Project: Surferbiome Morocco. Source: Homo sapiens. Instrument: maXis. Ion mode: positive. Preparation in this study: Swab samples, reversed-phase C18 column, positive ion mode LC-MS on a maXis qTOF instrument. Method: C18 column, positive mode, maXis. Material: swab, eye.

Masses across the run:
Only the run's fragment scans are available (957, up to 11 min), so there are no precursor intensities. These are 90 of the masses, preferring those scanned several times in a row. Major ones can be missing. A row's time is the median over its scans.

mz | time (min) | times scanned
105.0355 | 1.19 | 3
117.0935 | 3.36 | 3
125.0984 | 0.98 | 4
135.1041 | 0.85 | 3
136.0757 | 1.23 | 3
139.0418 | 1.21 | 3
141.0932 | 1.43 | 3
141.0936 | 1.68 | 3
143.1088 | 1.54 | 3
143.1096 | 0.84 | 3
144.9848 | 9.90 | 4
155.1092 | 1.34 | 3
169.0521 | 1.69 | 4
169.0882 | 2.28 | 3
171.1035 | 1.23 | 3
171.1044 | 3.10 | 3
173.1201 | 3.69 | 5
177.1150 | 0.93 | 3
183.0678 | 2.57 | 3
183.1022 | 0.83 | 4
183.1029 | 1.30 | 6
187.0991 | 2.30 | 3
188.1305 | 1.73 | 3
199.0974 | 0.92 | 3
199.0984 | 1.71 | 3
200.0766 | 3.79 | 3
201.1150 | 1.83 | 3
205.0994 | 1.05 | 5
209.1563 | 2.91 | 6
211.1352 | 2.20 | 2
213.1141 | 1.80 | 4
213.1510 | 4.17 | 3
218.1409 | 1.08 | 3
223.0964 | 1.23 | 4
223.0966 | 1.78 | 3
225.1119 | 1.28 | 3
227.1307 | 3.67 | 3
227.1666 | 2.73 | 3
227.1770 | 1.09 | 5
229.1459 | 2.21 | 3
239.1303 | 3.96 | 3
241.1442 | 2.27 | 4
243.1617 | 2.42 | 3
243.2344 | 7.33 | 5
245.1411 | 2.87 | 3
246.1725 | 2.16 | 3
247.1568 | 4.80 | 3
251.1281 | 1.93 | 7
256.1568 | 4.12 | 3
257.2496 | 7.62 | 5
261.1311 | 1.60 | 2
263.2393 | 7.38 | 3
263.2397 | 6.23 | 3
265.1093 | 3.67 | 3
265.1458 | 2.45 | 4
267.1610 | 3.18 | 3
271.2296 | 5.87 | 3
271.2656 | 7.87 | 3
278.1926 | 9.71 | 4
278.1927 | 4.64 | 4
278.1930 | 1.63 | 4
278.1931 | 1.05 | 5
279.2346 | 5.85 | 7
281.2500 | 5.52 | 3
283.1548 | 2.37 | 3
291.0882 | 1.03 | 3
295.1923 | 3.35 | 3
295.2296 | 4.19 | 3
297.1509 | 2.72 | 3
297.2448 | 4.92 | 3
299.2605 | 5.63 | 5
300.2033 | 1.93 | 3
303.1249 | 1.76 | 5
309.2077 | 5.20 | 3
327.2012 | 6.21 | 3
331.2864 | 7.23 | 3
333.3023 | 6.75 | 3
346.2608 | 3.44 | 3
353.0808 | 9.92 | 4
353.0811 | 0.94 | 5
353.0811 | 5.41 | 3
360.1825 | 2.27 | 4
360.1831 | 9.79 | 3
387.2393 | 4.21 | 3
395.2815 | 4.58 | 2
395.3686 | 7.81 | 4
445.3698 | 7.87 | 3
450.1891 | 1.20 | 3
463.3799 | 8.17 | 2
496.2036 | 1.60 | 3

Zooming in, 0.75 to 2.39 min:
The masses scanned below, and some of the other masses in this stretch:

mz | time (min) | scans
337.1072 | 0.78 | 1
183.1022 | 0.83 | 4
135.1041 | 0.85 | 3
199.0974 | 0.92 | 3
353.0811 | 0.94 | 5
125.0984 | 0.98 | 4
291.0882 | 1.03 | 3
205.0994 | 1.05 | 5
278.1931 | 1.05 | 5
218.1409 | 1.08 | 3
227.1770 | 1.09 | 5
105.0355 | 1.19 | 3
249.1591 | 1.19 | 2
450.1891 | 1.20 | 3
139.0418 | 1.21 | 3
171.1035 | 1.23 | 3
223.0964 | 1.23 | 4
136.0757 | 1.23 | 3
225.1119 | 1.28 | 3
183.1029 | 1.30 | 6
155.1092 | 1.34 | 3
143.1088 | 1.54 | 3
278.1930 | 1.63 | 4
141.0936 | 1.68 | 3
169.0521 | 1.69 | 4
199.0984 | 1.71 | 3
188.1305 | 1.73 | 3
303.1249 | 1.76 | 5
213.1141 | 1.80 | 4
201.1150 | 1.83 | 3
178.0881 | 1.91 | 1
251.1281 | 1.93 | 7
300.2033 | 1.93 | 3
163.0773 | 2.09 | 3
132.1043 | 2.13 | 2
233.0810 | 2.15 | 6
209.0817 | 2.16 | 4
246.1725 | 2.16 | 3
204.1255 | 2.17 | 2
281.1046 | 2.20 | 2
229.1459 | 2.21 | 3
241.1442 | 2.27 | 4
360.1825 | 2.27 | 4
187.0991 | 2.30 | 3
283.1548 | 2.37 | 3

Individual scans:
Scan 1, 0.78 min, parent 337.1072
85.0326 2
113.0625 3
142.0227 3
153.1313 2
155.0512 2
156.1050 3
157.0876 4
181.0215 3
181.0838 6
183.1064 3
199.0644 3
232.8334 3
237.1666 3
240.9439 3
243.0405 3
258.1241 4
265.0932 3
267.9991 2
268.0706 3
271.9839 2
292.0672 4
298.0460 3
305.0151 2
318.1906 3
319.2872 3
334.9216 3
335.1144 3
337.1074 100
Composition C18H18NaO5+; not identified further. This ion alone may not settle the call.

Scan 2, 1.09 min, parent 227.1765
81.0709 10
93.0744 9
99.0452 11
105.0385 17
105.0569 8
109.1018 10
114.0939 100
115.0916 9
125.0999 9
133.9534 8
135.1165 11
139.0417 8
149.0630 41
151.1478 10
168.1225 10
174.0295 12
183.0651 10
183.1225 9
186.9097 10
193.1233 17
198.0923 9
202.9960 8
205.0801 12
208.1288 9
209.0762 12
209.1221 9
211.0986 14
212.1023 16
Composition C12H23N2O2+; not identified further. A better scan would help confirm this.

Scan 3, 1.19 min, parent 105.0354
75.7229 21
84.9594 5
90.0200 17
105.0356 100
Ion formula probably C7H5O+. May be an in-source fragment.

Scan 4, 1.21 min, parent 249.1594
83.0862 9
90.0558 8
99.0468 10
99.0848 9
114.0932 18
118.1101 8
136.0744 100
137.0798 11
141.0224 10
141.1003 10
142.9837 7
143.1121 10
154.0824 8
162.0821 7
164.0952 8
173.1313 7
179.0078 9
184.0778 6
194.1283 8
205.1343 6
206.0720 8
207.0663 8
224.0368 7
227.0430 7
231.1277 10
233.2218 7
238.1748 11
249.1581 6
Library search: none. Formula: undetermined. Small ions: 90.0558 C3H8NO2+, 83.0862 C6H11+.

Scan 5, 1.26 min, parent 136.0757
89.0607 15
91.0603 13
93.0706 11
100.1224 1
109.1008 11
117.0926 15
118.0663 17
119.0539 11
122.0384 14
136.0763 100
Ion formula probably C8H10NO+.

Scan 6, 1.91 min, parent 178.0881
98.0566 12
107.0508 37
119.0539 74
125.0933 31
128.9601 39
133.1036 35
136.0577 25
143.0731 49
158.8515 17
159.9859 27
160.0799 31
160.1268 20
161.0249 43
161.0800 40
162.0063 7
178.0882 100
Ion formula probably C10H12NO2+. Some main peaks are unassigned, so the spectrum may be mixed.

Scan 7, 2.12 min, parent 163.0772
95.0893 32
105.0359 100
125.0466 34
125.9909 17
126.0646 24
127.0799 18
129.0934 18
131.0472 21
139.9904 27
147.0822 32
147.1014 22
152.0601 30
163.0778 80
Composition C10H11O2+; not identified further. A better scan would help confirm this. Some main peaks are unassigned, so the spectrum may be mixed.

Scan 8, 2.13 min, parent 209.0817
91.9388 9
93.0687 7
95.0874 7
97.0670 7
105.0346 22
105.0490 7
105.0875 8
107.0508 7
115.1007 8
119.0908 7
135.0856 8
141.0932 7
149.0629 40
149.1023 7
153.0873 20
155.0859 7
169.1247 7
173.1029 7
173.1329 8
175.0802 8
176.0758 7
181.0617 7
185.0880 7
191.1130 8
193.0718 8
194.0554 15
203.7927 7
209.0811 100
Ion formula probably C11H13O4+. A better scan would help confirm this.

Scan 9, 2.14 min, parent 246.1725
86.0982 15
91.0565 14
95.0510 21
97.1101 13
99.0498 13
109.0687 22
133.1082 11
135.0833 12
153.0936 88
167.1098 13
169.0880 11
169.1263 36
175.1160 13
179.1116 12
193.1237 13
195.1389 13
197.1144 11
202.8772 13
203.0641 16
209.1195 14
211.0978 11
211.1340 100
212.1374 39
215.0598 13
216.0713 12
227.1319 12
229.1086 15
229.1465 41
Ion formula probably C12H24NO4+.

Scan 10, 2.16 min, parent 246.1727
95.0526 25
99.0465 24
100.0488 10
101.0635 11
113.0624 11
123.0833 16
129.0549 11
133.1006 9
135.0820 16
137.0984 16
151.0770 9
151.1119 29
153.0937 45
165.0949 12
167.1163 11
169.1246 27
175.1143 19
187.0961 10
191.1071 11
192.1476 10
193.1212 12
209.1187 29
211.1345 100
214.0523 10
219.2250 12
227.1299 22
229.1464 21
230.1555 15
Ion formula probably C12H24NO4+.
Assigned peaks: 229.1464: C12H21O4+; 211.1345: C12H19O3+; 187.0961: C9H15O4+; 175.1143: C12H15O+; 169.1246: C10H17O2+; 153.0937: C9H13O2+; 151.1119: C10H15O+; 151.0770: C9H11O2+; 137.0984: C9H13O+; 135.0820: C9H11O+; 133.1006: C10H13+; 129.0549: C6H9O3+; 99.0465: C5H7O2+

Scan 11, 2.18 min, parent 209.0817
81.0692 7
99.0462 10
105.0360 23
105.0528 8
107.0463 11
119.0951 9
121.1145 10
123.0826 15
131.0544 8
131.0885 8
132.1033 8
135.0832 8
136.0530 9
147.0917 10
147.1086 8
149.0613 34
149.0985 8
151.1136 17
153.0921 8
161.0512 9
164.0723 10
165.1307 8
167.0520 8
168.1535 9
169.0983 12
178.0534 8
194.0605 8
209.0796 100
Ion formula probably C9H14NaO4+. This ion alone may not settle the call.

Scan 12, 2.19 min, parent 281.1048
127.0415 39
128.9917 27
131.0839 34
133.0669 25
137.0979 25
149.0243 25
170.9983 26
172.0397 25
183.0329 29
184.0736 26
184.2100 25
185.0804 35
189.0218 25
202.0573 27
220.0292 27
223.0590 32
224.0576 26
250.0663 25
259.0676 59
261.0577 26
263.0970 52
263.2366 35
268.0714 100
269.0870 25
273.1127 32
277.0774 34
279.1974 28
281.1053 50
Ion formula probably C14H17O6+. May be an in-source fragment. Some main peaks are unassigned, so the spectrum may be mixed.

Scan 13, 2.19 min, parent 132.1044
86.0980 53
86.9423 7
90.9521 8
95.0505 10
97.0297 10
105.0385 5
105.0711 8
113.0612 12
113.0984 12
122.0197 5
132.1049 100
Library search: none. Formula: undetermined. Losses from the precursor: CH2O2 to 86.0980. Small ions: 86.0980 C5H12N+. Often a marker: 86.0980 (leucine or isoleucine immonium); isomers are possible.

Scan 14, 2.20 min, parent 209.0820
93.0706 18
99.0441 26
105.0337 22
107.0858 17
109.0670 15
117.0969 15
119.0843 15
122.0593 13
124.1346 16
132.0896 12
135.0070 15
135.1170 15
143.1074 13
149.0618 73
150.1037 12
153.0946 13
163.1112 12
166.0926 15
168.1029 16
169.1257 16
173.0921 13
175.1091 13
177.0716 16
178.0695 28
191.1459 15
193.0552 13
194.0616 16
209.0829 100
Ion formula probably C11H13O4+.

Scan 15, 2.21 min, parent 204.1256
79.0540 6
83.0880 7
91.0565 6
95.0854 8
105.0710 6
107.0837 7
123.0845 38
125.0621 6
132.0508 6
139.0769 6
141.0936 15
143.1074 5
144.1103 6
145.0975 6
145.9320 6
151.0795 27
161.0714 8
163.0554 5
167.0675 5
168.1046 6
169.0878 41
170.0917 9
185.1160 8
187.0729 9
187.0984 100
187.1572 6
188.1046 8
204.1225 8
Ion C9H18NO4+, likely [M+NH4]+ of C9H14O4; structure open. A better scan would help confirm this.
Assigned peaks: 204.1225: C9H18NO4+ precursor; 187.0984: C9H15O4+; 169.0878: C9H13O3+; 168.1046: C9H14NO2+; 143.1074: C8H15O2+; 141.0936: C8H13O2+; 139.0769: C8H11O2+; 125.0621: C7H9O2+; 105.0710: C8H9+; 95.0854: C7H11+; 91.0565: C7H7+; 79.0540: C6H7+

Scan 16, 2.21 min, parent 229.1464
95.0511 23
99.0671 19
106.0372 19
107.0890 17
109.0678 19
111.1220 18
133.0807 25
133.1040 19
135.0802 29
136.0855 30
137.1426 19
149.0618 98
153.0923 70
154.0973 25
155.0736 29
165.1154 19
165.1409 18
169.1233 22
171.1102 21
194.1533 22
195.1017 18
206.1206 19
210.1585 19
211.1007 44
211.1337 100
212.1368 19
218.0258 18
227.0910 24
Composition C12H21O4+; not identified further. A better scan would help confirm this. Some main peaks are unassigned, so the spectrum may be mixed.

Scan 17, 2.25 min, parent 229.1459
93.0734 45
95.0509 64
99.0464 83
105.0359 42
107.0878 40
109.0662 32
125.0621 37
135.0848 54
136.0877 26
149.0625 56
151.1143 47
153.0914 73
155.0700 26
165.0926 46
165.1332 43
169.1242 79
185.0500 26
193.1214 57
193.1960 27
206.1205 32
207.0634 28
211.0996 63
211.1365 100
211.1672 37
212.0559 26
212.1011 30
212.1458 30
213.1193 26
Ion formula probably C12H21O4+.
Assigned peaks: 211.1365: C12H19O3+; 169.1242: C10H17O2+; 165.0926: C10H13O2+; 155.0700: C8H11O3+; 153.0914: C9H13O2+; 151.1143: C10H15O+; 149.0625: C9H9O2+; 125.0621: C7H9O2+; 109.0662: C7H9O+; 107.0878: C8H11+; 105.0359: C7H5O+; 99.0464: C5H7O2+; 95.0509: C6H7O+

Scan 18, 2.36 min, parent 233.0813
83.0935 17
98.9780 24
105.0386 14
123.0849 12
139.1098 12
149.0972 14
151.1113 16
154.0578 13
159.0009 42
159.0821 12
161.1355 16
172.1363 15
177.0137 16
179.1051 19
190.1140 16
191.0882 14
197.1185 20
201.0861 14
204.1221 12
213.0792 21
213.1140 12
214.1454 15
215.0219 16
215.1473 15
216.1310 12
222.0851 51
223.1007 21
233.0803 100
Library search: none. Formula: undetermined. Losses from the precursor: C2H2O3 to 159.0821.

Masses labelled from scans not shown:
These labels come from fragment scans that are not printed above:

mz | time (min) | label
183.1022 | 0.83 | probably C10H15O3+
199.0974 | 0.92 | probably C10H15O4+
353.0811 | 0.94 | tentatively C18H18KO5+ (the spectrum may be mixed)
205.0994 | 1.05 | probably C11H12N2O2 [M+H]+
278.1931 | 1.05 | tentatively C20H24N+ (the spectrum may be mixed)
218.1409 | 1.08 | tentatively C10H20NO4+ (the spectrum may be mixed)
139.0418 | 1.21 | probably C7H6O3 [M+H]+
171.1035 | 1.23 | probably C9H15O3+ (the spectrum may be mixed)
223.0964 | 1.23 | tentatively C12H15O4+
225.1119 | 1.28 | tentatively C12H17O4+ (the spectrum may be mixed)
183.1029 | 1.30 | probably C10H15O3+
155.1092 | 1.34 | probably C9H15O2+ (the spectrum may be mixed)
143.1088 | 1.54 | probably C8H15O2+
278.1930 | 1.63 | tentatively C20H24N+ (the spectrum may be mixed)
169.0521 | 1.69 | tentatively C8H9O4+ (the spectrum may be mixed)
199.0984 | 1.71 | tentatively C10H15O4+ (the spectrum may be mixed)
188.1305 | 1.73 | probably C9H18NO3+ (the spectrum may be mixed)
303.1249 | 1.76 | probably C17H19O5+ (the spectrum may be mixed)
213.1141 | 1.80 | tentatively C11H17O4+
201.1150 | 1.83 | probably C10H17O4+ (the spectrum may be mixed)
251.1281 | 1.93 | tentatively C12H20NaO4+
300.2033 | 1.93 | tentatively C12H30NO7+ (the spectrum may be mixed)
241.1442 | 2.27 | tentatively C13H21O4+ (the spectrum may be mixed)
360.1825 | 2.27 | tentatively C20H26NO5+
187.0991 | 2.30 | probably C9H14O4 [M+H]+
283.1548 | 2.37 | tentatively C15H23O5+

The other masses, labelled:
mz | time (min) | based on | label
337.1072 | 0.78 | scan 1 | probably C18H18NaO5+
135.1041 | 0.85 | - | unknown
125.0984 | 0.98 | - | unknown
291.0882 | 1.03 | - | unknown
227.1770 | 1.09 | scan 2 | probably C12H23N2O2+
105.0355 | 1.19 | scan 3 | tentatively C7H5O+
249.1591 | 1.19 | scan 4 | unknown
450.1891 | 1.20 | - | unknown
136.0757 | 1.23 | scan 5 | tentatively C8H10NO+
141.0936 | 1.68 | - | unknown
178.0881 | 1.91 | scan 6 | tentatively C10H12NO2+ (the spectrum may be mixed)
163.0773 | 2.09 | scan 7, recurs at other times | probably C10H11O2+ (the spectrum may be mixed) (perhaps background, or a peak's tail)
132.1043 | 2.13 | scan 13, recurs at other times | unknown (perhaps background, or a peak's tail)
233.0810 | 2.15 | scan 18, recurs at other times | unknown (perhaps background, or a peak's tail)
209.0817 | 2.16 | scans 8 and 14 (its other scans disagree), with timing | tentatively C11H13O4+, though it may just be [M+Na]+ of the molecule that gives 204.1255 (C9H14O4)
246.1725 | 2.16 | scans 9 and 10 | tentatively C12H24NO4+
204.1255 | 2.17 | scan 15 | probably C9H14O4 [M+NH4]+
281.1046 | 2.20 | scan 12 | tentatively C14H17O6+ (the spectrum may be mixed)
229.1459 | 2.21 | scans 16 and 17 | probably C12H21O4+ (the spectrum may be mixed)